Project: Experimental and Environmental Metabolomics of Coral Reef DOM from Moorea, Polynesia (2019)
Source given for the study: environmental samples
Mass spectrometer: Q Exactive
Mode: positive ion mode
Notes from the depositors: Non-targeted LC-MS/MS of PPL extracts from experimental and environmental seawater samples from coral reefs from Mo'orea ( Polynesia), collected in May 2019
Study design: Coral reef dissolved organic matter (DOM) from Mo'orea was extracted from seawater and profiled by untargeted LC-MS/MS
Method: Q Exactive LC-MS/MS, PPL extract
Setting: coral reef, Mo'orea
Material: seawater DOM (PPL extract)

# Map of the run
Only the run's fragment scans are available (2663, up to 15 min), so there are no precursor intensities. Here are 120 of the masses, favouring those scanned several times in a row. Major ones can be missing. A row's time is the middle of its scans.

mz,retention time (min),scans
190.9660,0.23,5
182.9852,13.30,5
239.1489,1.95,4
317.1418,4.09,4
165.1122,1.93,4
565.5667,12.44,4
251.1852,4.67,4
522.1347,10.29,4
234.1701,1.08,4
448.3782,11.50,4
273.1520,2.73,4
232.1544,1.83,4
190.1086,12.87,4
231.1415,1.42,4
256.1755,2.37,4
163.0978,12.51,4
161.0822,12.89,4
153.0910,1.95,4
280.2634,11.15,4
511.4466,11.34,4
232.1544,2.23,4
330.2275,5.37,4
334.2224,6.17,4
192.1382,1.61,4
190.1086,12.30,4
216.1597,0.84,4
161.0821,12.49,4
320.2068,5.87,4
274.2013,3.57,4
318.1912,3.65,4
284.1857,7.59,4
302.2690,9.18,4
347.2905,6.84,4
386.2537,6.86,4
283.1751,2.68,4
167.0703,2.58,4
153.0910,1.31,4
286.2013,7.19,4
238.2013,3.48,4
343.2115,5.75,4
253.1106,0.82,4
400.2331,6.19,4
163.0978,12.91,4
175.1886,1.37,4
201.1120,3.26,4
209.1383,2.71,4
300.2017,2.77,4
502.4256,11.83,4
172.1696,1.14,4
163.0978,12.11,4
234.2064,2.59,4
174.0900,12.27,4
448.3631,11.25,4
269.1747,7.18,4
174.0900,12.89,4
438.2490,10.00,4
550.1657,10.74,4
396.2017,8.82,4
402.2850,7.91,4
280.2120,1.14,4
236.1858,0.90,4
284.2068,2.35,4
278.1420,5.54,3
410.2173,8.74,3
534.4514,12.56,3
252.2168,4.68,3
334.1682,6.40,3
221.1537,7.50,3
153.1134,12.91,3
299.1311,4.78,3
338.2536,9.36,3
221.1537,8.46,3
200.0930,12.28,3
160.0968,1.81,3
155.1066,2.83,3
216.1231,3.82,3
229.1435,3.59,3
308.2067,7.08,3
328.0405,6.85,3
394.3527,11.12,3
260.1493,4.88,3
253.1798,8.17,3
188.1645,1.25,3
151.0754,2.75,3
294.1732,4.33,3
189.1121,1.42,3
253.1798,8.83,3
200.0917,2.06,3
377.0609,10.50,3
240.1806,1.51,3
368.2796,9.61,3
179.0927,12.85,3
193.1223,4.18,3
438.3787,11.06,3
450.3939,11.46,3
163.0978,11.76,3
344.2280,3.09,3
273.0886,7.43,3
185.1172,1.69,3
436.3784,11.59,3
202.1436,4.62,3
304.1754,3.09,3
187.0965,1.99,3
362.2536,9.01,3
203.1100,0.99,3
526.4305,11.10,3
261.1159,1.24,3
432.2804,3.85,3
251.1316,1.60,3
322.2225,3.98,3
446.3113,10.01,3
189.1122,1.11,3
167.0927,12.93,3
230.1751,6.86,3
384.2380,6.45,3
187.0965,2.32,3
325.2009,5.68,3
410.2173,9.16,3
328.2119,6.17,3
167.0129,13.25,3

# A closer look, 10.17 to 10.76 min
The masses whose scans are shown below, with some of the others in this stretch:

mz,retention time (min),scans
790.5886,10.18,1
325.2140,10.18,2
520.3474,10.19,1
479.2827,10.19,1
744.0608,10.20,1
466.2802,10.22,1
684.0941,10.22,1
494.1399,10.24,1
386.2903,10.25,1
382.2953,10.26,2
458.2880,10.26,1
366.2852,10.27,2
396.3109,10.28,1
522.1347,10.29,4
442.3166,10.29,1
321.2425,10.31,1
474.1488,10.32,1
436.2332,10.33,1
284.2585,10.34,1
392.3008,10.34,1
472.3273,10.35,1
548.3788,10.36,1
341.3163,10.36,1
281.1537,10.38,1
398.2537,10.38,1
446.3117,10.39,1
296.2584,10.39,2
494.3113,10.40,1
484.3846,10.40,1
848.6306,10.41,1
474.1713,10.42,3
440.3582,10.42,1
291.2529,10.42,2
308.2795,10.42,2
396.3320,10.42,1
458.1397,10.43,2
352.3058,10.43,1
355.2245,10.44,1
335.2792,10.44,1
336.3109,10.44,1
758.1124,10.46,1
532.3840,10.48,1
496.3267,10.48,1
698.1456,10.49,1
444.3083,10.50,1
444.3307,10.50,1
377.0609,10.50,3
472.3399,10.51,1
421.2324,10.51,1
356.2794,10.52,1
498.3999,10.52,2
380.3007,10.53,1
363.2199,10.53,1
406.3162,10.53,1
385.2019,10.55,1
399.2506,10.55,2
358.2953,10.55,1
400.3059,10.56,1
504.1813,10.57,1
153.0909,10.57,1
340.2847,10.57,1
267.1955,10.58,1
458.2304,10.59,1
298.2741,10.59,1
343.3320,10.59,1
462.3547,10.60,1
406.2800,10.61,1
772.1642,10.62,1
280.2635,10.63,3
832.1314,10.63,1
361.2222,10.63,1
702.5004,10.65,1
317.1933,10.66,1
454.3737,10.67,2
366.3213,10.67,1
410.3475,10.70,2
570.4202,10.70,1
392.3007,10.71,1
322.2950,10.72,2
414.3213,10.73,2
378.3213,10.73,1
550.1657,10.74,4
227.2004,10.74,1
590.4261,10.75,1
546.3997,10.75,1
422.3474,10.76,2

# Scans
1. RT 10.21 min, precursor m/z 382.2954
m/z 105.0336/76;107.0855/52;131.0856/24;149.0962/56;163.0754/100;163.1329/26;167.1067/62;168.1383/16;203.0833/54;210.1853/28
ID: Best ion formula, uncertain: C22H40NO4+.
Assigned peaks:
  105.0336 = C7H5O+
  107.0855 = C8H11+
  131.0856 = C10H11+
  149.0962 = C10H13O+
  163.0754 = C10H11O2+
  163.1329 = C8H19O3+
  167.1067 = C10H15O2+
  168.1383 = C10H18NO+
  210.1853 = C13H24NO+

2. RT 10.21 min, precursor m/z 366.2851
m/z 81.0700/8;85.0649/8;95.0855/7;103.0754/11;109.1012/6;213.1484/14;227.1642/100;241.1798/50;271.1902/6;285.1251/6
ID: Best ion formula, uncertain: C18H40NO6+. A better scan would help confirm this. Much of the strong signal is not assigned to this ion.

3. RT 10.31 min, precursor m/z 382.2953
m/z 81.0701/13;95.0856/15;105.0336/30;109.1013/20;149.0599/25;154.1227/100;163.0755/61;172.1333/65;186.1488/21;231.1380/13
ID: The ion is C22H40NO4+.
Assigned peaks:
  81.0701 = C6H9+
  95.0856 = C7H11+
  105.0336 = C7H5O+
  109.1013 = C8H13+
  149.0599 = C9H9O2+
  154.1227 = C9H16NO+
  163.0755 = C10H11O2+
  172.1333 = C9H18NO2+
  186.1488 = C10H20NO2+

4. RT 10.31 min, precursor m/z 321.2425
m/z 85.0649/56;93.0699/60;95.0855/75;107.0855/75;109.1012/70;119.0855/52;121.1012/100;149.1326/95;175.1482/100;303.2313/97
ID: Likely formula C20H32O3 ([M+H]+, ion C20H33O3+).
Assigned peaks:
  85.0649 = C5H9O+
  93.0699 = C7H9+
  95.0855 = C7H11+
  107.0855 = C8H11+
  109.1012 = C8H13+
  119.0855 = C9H11+
  149.1326 = C11H17+
  175.1482 = C13H19+
  303.2313 = C20H31O2+ (H2O lost)

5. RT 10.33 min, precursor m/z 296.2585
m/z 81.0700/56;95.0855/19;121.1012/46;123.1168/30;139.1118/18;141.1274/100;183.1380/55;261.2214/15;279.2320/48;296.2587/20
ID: The ion is C18H34NO2+.
Assigned peaks:
  81.0700 = C6H9+
  95.0855 = C7H11+
  123.1168 = C9H15+
  139.1118 = C9H15O+
  141.1274 = C9H17O+
  183.1380 = C11H19O2+
  261.2214 = C18H29O+ (H2O + NH3 lost)
  279.2320 = C18H31O2+ (NH3 lost)
  296.2587 = precursor

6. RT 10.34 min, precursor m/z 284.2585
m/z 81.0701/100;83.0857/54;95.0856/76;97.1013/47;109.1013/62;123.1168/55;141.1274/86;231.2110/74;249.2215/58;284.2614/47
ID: The ion is C17H34NO2+.
Assigned peaks:
  81.0701 = C6H9+
  83.0857 = C6H11+
  95.0856 = C7H11+
  97.1013 = C7H13+
  109.1013 = C8H13+
  123.1168 = C9H15+
  141.1274 = C9H17O+
  231.2110 = C17H27+ (2 H2O + NH3 lost)
  249.2215 = C17H29O+ (H2O + NH3 lost)
  284.2614 = precursor

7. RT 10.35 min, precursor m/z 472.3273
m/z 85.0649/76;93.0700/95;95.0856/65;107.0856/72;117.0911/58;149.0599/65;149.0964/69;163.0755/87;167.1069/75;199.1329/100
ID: Best ion formula, uncertain: C25H46NO7+.
Assigned peaks:
  85.0649 = C5H9O+
  93.0700 = C7H9+
  95.0856 = C7H11+
  107.0856 = C8H11+
  117.0911 = C6H13O2+
  149.0599 = C9H9O2+
  149.0964 = C10H13O+
  163.0755 = C10H11O2+
  167.1069 = C10H15O2+
  199.1329 = C11H19O3+

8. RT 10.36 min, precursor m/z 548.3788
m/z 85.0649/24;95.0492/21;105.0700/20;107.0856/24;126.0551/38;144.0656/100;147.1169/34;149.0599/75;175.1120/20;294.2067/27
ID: The ion is C28H54NO9+. A better scan would help confirm this.
Assigned peaks:
  85.0649 = C5H9O+
  95.0492 = C6H7O+
  105.0700 = C8H9+
  107.0856 = C8H11+
  147.1169 = C11H15+
  149.0599 = C9H9O2+
  175.1120 = C12H15O+
  294.2067 = C17H28NO3+

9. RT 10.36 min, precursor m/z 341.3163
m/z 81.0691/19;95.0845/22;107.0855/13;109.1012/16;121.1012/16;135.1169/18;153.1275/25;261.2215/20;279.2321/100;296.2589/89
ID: Best ion formula, uncertain: C20H41N2O2+. Another ion of the same compound would help confirm this.
Assigned peaks:
  81.0691 = C6H9+
  107.0855 = C8H11+
  109.1012 = C8H13+
  135.1169 = C10H15+
  153.1275 = C10H17O+
  296.2589 = C18H34NO2+ (C2H7N lost)

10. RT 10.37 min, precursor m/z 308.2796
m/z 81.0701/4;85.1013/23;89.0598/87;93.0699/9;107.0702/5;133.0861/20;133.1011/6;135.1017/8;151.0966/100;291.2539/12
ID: [M+NH4]+ of C16H34O4; a weak lead is 2-[2-(2-decoxyethoxy)ethoxy]ethanol, CCCCCCCCCCOCCOCCOCCO or something close to it.
Assigned peaks:
  81.0701 = C6H9+
  85.1013 = C6H13+
  93.0699 = C7H9+
  107.0702 = C4H11O3+
  135.1017 = C6H15O3+
  151.0966 = C6H15O4+
  291.2539 = C16H35O4+ (NH3 lost)

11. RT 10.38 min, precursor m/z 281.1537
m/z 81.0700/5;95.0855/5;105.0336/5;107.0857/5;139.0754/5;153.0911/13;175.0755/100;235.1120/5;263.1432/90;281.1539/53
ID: Likely formula C19H20O2 ([M+H]+, ion C19H21O2+).
Assigned peaks:
  81.0700 = C6H9+
  95.0855 = C7H11+
  105.0336 = C7H5O+
  107.0857 = C8H11+
  139.0754 = C8H11O2+
  153.0911 = C9H13O2+
  175.0755 = C11H11O2+
  235.1120 = C17H15O+ (C2H6O lost)
  263.1432 = C19H19O+ (H2O lost)
  281.1539 = precursor

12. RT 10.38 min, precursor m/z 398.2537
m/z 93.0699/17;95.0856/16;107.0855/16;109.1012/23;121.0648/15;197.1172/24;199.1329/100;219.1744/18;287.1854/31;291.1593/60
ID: Likely formula C21H32O6 ([M+NH4]+, ion C21H36NO6+).
Assigned peaks:
  93.0699 = C7H9+
  95.0856 = C7H11+
  107.0855 = C8H11+
  109.1012 = C8H13+
  121.0648 = C8H9O+
  197.1172 = C11H17O3+
  199.1329 = C11H19O3+
  219.1744 = C15H23O+
  287.1854 = C15H27O5+

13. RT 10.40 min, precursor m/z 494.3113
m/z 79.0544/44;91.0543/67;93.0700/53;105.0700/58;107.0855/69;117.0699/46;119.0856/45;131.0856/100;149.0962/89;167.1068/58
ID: The ion is C27H44NO7+.
Assigned peaks:
  79.0544 = C6H7+
  91.0543 = C7H7+
  93.0700 = C7H9+
  105.0700 = C8H9+
  107.0855 = C8H11+
  117.0699 = C9H9+
  119.0856 = C9H11+
  131.0856 = C10H11+
  149.0962 = C10H13O+
  167.1068 = C10H15O2+

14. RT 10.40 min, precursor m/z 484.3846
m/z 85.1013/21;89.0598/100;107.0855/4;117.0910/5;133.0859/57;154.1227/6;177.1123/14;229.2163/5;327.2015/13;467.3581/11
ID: Likely formula C24H50O8 ([M+NH4]+, ion C24H54NO8+).
Assigned peaks:
  85.1013 = C6H13+
  89.0598 = C4H9O2+
  107.0855 = C8H11+
  117.0910 = C6H13O2+
  154.1227 = C9H16NO+
  177.1123 = C8H17O4+
  229.2163 = C14H29O2+
  327.2015 = C14H31O8+
  467.3581 = C24H51O8+ (NH3 lost)
Ranked candidates for C24H50O8 [M+NH4]+:
  CCCCCCCCCCOCCOCCOCCOCCOCCOCCOCCO, p=50%
  other, p=50%

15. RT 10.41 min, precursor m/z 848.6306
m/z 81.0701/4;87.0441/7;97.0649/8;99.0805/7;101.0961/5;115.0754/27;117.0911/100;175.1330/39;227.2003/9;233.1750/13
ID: Likely CC(O)COC(C)COC(C)COC(C)COC(C)COC(C)COC(C)COC(C)COC(C)COC(C)COC(C)COC(C)COC(C)COC(C)CO (C42H86O15, [M+NH4]+).
Assigned peaks:
  81.0701 = C6H9+
  87.0441 = C4H7O2+
  97.0649 = C6H9O+
  99.0805 = C6H11O+
  101.0961 = C6H13O+
  115.0754 = C6H11O2+
  117.0911 = C6H13O2+
  175.1330 = C9H19O3+
  227.2003 = C14H27O2+
  233.1750 = C12H25O4+
Ranked candidates for C42H86O15 [M+NH4]+:
  CC(O)COC(C)COC(C)COC(C)COC(C)COC(C)COC(C)COC(C)COC(C)COC(C)COC(C)COC(C)COC(C)COC(C)CO, p=76%
  other, p=24%

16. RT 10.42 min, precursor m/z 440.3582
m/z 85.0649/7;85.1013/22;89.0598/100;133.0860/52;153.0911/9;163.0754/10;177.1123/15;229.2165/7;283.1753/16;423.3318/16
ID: Likely formula C22H46O7 ([M+NH4]+, ion C22H50NO7+).
Assigned peaks:
  85.0649 = C5H9O+
  85.1013 = C6H13+
  89.0598 = C4H9O2+
  153.0911 = C9H13O2+
  163.0754 = C10H11O2+
  177.1123 = C8H17O4+
  229.2165 = C14H29O2+
  283.1753 = C12H27O7+
  423.3318 = C22H47O7+ (NH3 lost)
Ranked candidates for C22H46O7 [M+NH4]+:
  CCCCCCCCCCOCCOCCOCCOCCOCCOCCO, p=45%
  CC(C)CCCCCCCOCCOCCOCCOCCOCCOCCO, p=6%
  other, p=49%

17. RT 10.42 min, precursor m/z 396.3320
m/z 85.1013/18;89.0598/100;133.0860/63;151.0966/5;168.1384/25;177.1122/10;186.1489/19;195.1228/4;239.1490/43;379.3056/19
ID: The ion is C20H46NO6+. Likely class: Organooxygen compounds.
Assigned peaks:
  85.1013 = C6H13+
  89.0598 = C4H9O2+
  151.0966 = C6H15O4+
  168.1384 = C10H18NO+
  177.1122 = C8H17O4+
  186.1489 = C10H20NO2+
  195.1228 = C8H19O5+
  239.1490 = C10H23O6+
  379.3056 = C20H43O6+ (NH3 lost)

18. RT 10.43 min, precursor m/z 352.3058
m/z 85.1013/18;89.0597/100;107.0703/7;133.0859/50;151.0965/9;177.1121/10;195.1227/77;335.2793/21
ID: Likely formula C18H38O5 ([M+NH4]+, ion C18H42NO5+). Likely class: Organooxygen compounds.
Assigned peaks:
  85.1013 = C6H13+
  107.0703 = C4H11O3+
  151.0965 = C6H15O4+
  195.1227 = C8H19O5+
  335.2793 = C18H39O5+ (NH3 lost)
Ranked candidates for C18H38O5 [M+NH4]+:
  2-[2-[2-(2-decoxyethoxy)ethoxy]ethoxy]ethanol, CCCCCCCCCCOCCOCCOCCOCCO, p=37%
  2-[2-[2-[2-(8-methylnonoxy)ethoxy]ethoxy]ethoxy]ethanol, CC(C)CCCCCCCOCCOCCOCCOCCO, p=5%
  other, p=58%

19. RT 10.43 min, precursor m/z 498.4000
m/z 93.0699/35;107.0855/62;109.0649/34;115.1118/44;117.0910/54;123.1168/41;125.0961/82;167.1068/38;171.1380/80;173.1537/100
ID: Likely formula C25H52O8 ([M+NH4]+, ion C25H56NO8+).
Assigned peaks:
  93.0699 = C7H9+
  107.0855 = C8H11+
  109.0649 = C7H9O+
  115.1118 = C7H15O+
  117.0910 = C6H13O2+
  123.1168 = C9H15+
  125.0961 = C8H13O+
  167.1068 = C10H15O2+
  171.1380 = C10H19O2+
  173.1537 = C10H21O2+
Ranked candidates for C25H52O8 [M+NH4]+:
  CCCCOCC(C)OCC(C)OCC(C)OCC(C)OCC(C)OCC(C)OCC(C)O, p=18%
  CCCCOC(C)COC(C)COC(C)COC(C)COC(C)COC(C)COC(C)CO, p=5%
  other, p=77%

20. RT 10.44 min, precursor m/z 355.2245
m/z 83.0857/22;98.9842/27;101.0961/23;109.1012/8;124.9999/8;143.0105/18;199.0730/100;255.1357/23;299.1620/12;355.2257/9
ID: Likely formula C16H35O6P ([M+H]+, ion C16H36O6P+). Likely class: Organic phosphoric acids and derivatives.
Assigned peaks:
  83.0857 = C6H11+
  98.9842 = H4O4P+
  101.0961 = C6H13O+
  109.1012 = C8H13+
  124.9999 = C2H6O4P+
  143.0105 = C2H8O5P+
  199.0730 = C6H16O5P+
  255.1357 = C10H24O5P+
  299.1620 = C12H28O6P+ (C4H8 lost)
  355.2257 = precursor
Ranked candidates for C16H35O6P [M+H]+:
  CCCCOCCOP(=O)(OCCCC)OCCOCCCC (in silico), p=22%
  other, p=78%

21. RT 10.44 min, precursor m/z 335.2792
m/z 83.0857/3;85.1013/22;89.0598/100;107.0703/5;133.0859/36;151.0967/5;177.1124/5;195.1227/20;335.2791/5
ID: Elutes with scan 18, and together they fit one molecule, C18H38O5, as [M+NH4]+ there and [M+H]+ here. That would make the ion C18H39O5+.
Assigned peaks:
  85.1013 = C6H13+
  107.0703 = C4H11O3+
  151.0967 = C6H15O4+
  195.1227 = C8H19O5+
  335.2791 = precursor

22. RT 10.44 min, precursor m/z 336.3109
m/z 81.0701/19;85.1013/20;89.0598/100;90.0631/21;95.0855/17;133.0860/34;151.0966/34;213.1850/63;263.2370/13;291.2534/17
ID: Likely Triethylene Glycol Monododecyl Ether, CCCCCCCCCCCCOCCOCCOCCO or a close isomer (C18H38O4, [M+NH4]+).
Assigned peaks:
  81.0701 = C6H9+
  85.1013 = C6H13+
  95.0855 = C7H11+
  151.0966 = C6H15O4+
  291.2534 = C16H35O4+ (C2H7N lost)
Ranked candidates for C18H38O4 [M+NH4]+:
  Triethylene Glycol Monododecyl Ether, CCCCCCCCCCCCOCCOCCOCCO, p=43%
  other, p=57%

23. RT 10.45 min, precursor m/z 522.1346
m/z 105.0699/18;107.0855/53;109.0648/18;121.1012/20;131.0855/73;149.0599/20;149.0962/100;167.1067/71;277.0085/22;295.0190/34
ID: By mass alone: 167.1067 C10H15O2+, 149.0962 C10H13O+, 131.0855 C10H11+, 109.0648 C7H9O+, 107.0855 C8H11+, 105.0699 C8H9+. Tentative formulas, best first: C18H30NNaO13P+, score 0.21.

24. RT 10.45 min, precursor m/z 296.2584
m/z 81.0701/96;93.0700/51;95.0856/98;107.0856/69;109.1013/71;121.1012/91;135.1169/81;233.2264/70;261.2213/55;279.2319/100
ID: The ion is C18H34NO2+.
Assigned peaks:
  81.0701 = C6H9+
  93.0700 = C7H9+
  95.0856 = C7H11+
  107.0856 = C8H11+
  109.1013 = C8H13+
  135.1169 = C10H15+
  233.2264 = C17H29+ (CH5NO2 lost)
  261.2213 = C18H29O+ (H2O + NH3 lost)
  279.2319 = C18H31O2+ (NH3 lost)

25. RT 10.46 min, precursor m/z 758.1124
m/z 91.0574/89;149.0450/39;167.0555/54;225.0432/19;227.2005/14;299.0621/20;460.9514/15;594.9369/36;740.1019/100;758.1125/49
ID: Losses from the precursor: H2O to 740.1019.

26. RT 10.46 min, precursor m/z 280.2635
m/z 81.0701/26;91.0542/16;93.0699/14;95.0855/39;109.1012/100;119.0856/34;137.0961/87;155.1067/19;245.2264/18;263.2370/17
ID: The ion is C18H34NO+.
Assigned peaks:
  81.0701 = C6H9+
  91.0542 = C7H7+
  93.0699 = C7H9+
  95.0855 = C7H11+
  109.1012 = C8H13+
  119.0856 = C9H11+
  137.0961 = C9H13O+
  245.2264 = C18H29+ (H2O + NH3 lost)
  263.2370 = C18H31O+ (NH3 lost)

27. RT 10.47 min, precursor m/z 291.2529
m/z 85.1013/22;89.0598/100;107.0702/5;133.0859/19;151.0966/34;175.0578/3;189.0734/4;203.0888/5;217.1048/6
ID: Appears at about the same time as scan 10, and the two masses fit one molecule, C16H34O4, as [M+NH4]+ there and [M+H]+ here. The ion is then C16H35O4+.
Assigned peaks:
  85.1013 = C6H13+
  107.0702 = C4H11O3+
  151.0966 = C6H15O4+

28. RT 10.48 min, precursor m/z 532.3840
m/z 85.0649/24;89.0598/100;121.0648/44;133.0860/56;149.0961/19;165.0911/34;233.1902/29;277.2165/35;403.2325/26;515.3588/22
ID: [M+NH4]+ of C28H50O8; best candidate, uncertain: CC(C)(C)CC(C)(C)c1ccc(OCCOCCOCCOCCOCCOCCOCCO)cc1.
Assigned peaks:
  85.0649 = C5H9O+
  121.0648 = C8H9O+
  149.0961 = C10H13O+
  165.0911 = C10H13O2+
  233.1902 = C16H25O+
  277.2165 = C18H29O2+
  403.2325 = C20H35O8+
  515.3588 = C28H51O8+ (NH3 lost)
Ranked candidates for C28H50O8 [M+NH4]+:
  CC(C)(C)CC(C)(C)c1ccc(OCCOCCOCCOCCOCCOCCOCCO)cc1, p=68%
  other, p=32%

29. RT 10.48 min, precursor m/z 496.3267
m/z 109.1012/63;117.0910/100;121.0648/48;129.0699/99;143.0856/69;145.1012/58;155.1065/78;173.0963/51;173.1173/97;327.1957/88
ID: Likely formula C27H42O7 ([M+NH4]+, ion C27H46NO7+).
Assigned peaks:
  109.1012 = C8H13+
  117.0910 = C6H13O2+
  121.0648 = C8H9O+
  129.0699 = C10H9+
  143.0856 = C11H11+
  145.1012 = C11H13+
  155.1065 = C9H15O2+
  173.0963 = C12H13O+
  173.1173 = C9H17O3+

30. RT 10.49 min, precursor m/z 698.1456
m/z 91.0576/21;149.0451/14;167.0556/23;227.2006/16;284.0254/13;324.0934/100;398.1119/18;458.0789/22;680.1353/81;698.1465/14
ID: Ion C26H31F3N3O14S+; neutral C26H30F3N3O14S, RDBE 12; structure open.
Assigned peaks:
  91.0576 = C4H11S+
  149.0451 = C5H9O5+
  167.0556 = C5H11O6+
  227.2006 = C14H27O2+
  680.1353 = C26H29F3N3O13S+ (H2O lost)
  698.1465 = precursor

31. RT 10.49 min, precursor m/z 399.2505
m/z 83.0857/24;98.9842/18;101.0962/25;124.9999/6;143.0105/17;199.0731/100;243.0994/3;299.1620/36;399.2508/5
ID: Level 2: Tri(butoxyethyl)phosphate | C18H39O7P | [M+H]+ | CCCCOCCOP(=O)(OCCOCCCC)OCCOCCCC.
Assigned peaks:
  83.0857 = C6H11+
  98.9842 = H4O4P+
  101.0962 = C6H13O+ (piece *CCOCCCC)
  124.9999 = C2H6O4P+
  143.0105 = C2H8O5P+
  199.0731 = C6H16O5P+
  243.0994 = C8H20O6P+
  299.1620 = C12H28O6P+ (piece *OP(=O)(OCCOCCCC)OCCOCCCC)
  399.2508 = precursor

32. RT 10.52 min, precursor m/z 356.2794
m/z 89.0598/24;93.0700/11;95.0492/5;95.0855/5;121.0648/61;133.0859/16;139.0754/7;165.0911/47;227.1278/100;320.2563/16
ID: Likely formula C20H34O4 ([M+NH4]+, ion C20H38NO4+).
Assigned peaks:
  93.0700 = C7H9+
  95.0492 = C6H7O+
  95.0855 = C7H11+
  121.0648 = C8H9O+
  139.0754 = C8H11O2+
  165.0911 = C10H13O2+
  227.1278 = C12H19O4+
Ranked candidates for C20H34O4 [M+NH4]+:
  CC(C)(C)CC(C)(C)c1ccc(OCCOCCOCCO)cc1, p=49%
  other, p=51%

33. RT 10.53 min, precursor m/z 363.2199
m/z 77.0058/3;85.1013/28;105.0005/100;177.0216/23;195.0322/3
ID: Likely formula C18H34O5S ([M+H]+, ion C18H35O5S+).
Assigned peaks:
  85.1013 = C6H13+
  105.0005 = C3H5O2S+
  177.0216 = C6H9O4S+
Ranked candidates for C18H34O5S [M+H]+:
  CCCCCCCCCCCCOC(=O)CCS(=O)CCC(=O)O (in silico), p=12%
  other, p=88%

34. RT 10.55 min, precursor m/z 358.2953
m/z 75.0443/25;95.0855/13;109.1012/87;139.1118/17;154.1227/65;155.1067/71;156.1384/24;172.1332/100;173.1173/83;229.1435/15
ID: The ion is C20H40NO4+.
Assigned peaks:
  75.0443 = C3H7O2+
  95.0855 = C7H11+
  109.1012 = C8H13+
  139.1118 = C9H15O+
  154.1227 = C9H16NO+
  155.1067 = C9H15O2+
  156.1384 = C9H18NO+
  172.1332 = C9H18NO2+
  173.1173 = C9H17O3+
  229.1435 = C12H21O4+

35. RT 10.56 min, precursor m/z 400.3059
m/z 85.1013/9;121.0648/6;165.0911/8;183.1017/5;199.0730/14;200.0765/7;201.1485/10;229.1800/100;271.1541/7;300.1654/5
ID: Likely formula C22H38O5 ([M+NH4]+, ion C22H42NO5+).
Assigned peaks:
  85.1013 = C6H13+
  121.0648 = C8H9O+
  165.0911 = C10H13O2+
  183.1017 = C10H15O3+
  201.1485 = C11H21O3+
  229.1800 = C13H25O3+
  271.1541 = C14H23O5+
Ranked candidates for C22H38O5 [M+NH4]+:
  Triton X-45(n=4), CC(C)(C)CC(C)(C)c1ccc(OCCOCCOCCOCCO)cc1, p=11%
  other, p=89%

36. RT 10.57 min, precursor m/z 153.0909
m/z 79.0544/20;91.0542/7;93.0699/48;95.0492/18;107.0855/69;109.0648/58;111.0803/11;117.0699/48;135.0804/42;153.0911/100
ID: The ion is C9H13O2+.
Assigned peaks:
  79.0544 = C6H7+ (C3H6O2 lost)
  91.0542 = C7H7+ (C2H6O2 lost)
  93.0699 = C7H9+ (C2H4O2 lost)
  95.0492 = C6H7O+ (C3H6O lost)
  107.0855 = C8H11+ (CH2O2 lost)
  109.0648 = C7H9O+ (C2H4O lost)
  111.0803 = C7H11O+ (C2H2O lost)
  117.0699 = C9H9+ (2 H2O lost)
  135.0804 = C9H11O+ (H2O lost)
  153.0911 = precursor

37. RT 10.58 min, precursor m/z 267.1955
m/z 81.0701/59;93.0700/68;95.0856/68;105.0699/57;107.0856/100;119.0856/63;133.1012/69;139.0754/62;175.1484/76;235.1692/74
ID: Likely formula C16H26O3 ([M+H]+, ion C16H27O3+).
Assigned peaks:
  81.0701 = C6H9+
  93.0700 = C7H9+
  95.0856 = C7H11+
  105.0699 = C8H9+
  107.0856 = C8H11+
  119.0856 = C9H11+
  139.0754 = C8H11O2+
  175.1484 = C13H19+ (C3H8O3 lost)
  235.1692 = C15H23O2+ (CH4O lost)

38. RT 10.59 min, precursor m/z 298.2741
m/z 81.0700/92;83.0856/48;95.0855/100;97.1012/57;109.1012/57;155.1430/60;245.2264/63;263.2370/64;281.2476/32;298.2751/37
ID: The ion is C18H36NO2+.
Assigned peaks:
  81.0700 = C6H9+
  83.0856 = C6H11+
  95.0855 = C7H11+
  97.1012 = C7H13+
  109.1012 = C8H13+
  155.1430 = C10H19O+
  245.2264 = C18H29+ (2 H2O + NH3 lost)
  263.2370 = C18H31O+ (H2O + NH3 lost)
  281.2476 = C18H33O2+ (NH3 lost)
  298.2751 = precursor

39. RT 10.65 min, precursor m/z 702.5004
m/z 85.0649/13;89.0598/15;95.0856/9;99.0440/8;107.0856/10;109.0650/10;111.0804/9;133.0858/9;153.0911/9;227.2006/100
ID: Likely formula C34H68O13 ([M+NH4]+, ion C34H72NO13+). A better scan would help confirm this.
Assigned peaks:
  85.0649 = C5H9O+
  89.0598 = C4H9O2+
  95.0856 = C7H11+
  99.0440 = C5H7O2+
  107.0856 = C8H11+
  109.0650 = C7H9O+
  111.0804 = C7H11O+
  153.0911 = C9H13O2+
  227.2006 = C14H27O2+
Ranked candidates for C34H68O13 [M+NH4]+:
  CCCCCCCCCCCC(=O)OCCOCCOCCOCCOCCOCCOCCOCCOCCOCCOCCO, p=30%
  other, p=70%

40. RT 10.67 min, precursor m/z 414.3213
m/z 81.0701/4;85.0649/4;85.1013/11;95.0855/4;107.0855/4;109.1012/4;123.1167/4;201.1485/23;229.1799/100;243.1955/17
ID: Best ion formula, uncertain: C23H44NO5+.
Assigned peaks:
  85.1013 = C6H13+
  95.0855 = C7H11+
  107.0855 = C8H11+
  123.1167 = C9H15+
  201.1485 = C11H21O3+
  229.1799 = C13H25O3+
  243.1955 = C14H27O3+

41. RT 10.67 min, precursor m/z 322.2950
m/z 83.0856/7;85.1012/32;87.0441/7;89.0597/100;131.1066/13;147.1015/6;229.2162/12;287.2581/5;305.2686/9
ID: Likely formula C17H36O4 ([M+NH4]+, ion C17H40NO4+).
Assigned peaks:
  83.0856 = C6H11+
  85.1012 = C6H13+
  87.0441 = C4H7O2+
  131.1066 = C7H15O2+
  147.1015 = C7H15O3+
  229.2162 = C14H29O2+
  287.2581 = C17H35O3+ (H2O + NH3 lost)
  305.2686 = C17H37O4+ (NH3 lost)
Ranked candidates for C17H36O4 [M+NH4]+:
  CCCCCCCCCCOCCOCCOCC(C)O (in silico), p=16%
  other, p=84%

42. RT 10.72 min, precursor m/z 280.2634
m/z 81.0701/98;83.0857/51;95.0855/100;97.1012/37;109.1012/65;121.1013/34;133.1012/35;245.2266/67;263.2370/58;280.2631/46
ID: The ion is C18H34NO+. Likely class: Fatty Acyls.
Assigned peaks:
  81.0701 = C6H9+
  83.0857 = C6H11+
  95.0855 = C7H11+
  97.1012 = C7H13+
  109.1012 = C8H13+
  245.2266 = C18H29+ (H2O + NH3 lost)
  263.2370 = C18H31O+ (NH3 lost)
  280.2631 = precursor

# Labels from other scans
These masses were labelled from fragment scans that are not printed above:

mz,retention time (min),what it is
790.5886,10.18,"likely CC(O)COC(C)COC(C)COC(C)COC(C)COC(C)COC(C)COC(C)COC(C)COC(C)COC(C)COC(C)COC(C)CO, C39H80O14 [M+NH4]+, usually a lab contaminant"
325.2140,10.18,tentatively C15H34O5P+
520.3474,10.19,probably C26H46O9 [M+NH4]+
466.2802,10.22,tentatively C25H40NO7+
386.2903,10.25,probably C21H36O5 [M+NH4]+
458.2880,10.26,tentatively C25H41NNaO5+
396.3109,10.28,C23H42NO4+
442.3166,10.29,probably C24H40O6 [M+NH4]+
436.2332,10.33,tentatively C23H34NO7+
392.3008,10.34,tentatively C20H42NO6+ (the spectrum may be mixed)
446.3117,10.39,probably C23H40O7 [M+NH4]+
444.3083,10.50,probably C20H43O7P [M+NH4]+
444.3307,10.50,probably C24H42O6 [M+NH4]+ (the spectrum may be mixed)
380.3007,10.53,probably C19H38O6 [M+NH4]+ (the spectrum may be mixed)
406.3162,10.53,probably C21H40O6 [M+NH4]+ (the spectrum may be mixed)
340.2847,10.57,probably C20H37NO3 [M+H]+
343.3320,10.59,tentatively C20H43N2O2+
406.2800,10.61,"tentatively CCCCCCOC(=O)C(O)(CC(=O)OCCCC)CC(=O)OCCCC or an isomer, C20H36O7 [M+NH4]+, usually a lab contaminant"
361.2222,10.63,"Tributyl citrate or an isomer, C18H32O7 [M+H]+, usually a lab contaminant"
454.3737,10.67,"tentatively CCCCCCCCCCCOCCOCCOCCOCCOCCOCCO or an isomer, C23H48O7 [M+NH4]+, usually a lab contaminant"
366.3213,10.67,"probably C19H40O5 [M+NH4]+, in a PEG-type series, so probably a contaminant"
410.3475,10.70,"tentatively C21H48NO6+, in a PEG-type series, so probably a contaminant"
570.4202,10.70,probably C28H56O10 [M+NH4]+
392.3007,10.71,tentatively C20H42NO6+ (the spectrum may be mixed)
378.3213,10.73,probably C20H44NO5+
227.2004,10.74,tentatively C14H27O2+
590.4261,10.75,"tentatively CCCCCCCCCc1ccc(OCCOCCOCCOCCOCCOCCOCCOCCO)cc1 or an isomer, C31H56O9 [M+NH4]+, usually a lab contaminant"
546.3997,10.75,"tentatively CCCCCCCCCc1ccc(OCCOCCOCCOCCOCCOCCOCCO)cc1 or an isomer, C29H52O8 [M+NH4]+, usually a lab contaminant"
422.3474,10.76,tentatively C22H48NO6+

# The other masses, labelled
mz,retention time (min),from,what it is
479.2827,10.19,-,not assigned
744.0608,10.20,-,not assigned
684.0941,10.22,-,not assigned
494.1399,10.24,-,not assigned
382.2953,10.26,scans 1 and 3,tentatively C22H40NO4+
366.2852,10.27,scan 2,tentatively C18H40NO6+ (the spectrum may be mixed)
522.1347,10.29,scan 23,not assigned
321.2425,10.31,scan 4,probably C20H32O3 [M+H]+
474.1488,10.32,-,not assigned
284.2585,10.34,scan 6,C17H34NO2+
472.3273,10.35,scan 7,tentatively C25H46NO7+
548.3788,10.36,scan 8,probably C28H54NO9+
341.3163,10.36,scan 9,tentatively C20H41N2O2+
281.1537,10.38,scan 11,probably C19H20O2 [M+H]+
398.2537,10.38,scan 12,probably C21H32O6 [M+NH4]+
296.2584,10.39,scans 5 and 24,C18H34NO2+
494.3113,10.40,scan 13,C27H44NO7+
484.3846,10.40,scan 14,"probably C24H50O8 [M+NH4]+, in a PEG-type series, so probably a contaminant"
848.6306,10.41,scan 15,"likely CC(O)COC(C)COC(C)COC(C)COC(C)COC(C)COC(C)COC(C)COC(C)COC(C)COC(C)COC(C)COC(C)COC(C)CO, C42H86O15 [M+NH4]+, usually a lab contaminant"
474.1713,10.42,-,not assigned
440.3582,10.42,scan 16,"probably C22H46O7 [M+NH4]+, in a PEG-type series, so probably a contaminant"
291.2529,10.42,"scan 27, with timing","probably [M+H]+ of the molecule that gives 308.2795 (tentatively 2-[2-(2-decoxyethoxy)ethoxy]ethanol or an isomer), usually a lab contaminant"
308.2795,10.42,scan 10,"tentatively 2-[2-(2-decoxyethoxy)ethoxy]ethanol or an isomer, C16H34O4 [M+NH4]+, usually a lab contaminant"
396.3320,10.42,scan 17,"C20H46NO6+, in a PEG-type series, so probably a contaminant"
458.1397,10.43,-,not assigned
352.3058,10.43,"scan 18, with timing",probably [M+NH4]+ of the molecule that gives 335.2792 (C18H38O5)
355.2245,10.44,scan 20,probably C16H35O6P [M+H]+
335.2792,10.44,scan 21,probably C18H38O5 [M+H]+
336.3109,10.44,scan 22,"likely Triethylene Glycol Monododecyl Ether or an isomer, C18H38O4 [M+NH4]+, usually a lab contaminant"
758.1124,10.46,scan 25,not assigned
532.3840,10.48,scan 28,"tentatively CC(C)(C)CC(C)(C)c1ccc(OCCOCCOCCOCCOCCOCCOCCO)cc1, C28H50O8 [M+NH4]+, usually a lab contaminant"
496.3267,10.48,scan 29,probably C27H42O7 [M+NH4]+
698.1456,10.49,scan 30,C26H31F3N3O14S+
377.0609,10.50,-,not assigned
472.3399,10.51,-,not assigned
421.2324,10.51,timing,"probably [M+Na]+ of the molecule that gives 399.2506 (putatively Tri(butoxyethyl)phosphate), usually a lab contaminant"
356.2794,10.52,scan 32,probably C20H34O4 [M+NH4]+
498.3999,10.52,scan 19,"probably C25H52O8 [M+NH4]+, in a PEG-type series, so probably a contaminant"
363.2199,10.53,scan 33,probably C18H34O5S [M+H]+
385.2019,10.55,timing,probably [M+Na]+ of the molecule that gives 363.2199 (C18H34O5S)
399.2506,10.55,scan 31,"putatively Tri(butoxyethyl)phosphate, C18H39O7P [M+H]+, usually a lab contaminant"
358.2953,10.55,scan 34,C20H40NO4+
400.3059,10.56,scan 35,probably C22H38O5 [M+NH4]+
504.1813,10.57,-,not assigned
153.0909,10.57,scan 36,C9H13O2+
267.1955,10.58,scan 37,probably C16H26O3 [M+H]+
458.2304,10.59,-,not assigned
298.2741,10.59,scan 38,C18H36NO2+
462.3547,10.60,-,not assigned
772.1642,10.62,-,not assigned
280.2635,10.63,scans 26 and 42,C18H34NO+
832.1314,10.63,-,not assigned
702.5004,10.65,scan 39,probably C34H68O13 [M+NH4]+
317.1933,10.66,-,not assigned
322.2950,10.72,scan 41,"probably C17H36O4 [M+NH4]+, in a PEG-type series, so probably a contaminant"
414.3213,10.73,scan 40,"tentatively C23H44NO5+, in a PEG-type series, so probably a contaminant"
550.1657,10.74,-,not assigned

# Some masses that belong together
- At 10.42 min, 2 masses probably come from one molecule, tentatively 2-[2-(2-decoxyethoxy)ethoxy]ethanol or an isomer (C16H34O4), usually a lab contaminant: 308.2795 [M+NH4]+ and 291.2529 [M+H]+.
- At 10.44 min, 2 masses probably come from one molecule, C18H38O5: 335.2792 [M+H]+ and 352.3058 [M+NH4]+.
- At 10.53 min, 2 masses probably come from one molecule, C18H34O5S: 363.2199 [M+H]+ and 385.2019 [M+Na]+.
- At 10.55 min, 2 masses probably come from one molecule, putatively Tri(butoxyethyl)phosphate (C18H39O7P), usually a lab contaminant: 399.2506 [M+H]+ and 421.2324 [M+Na]+.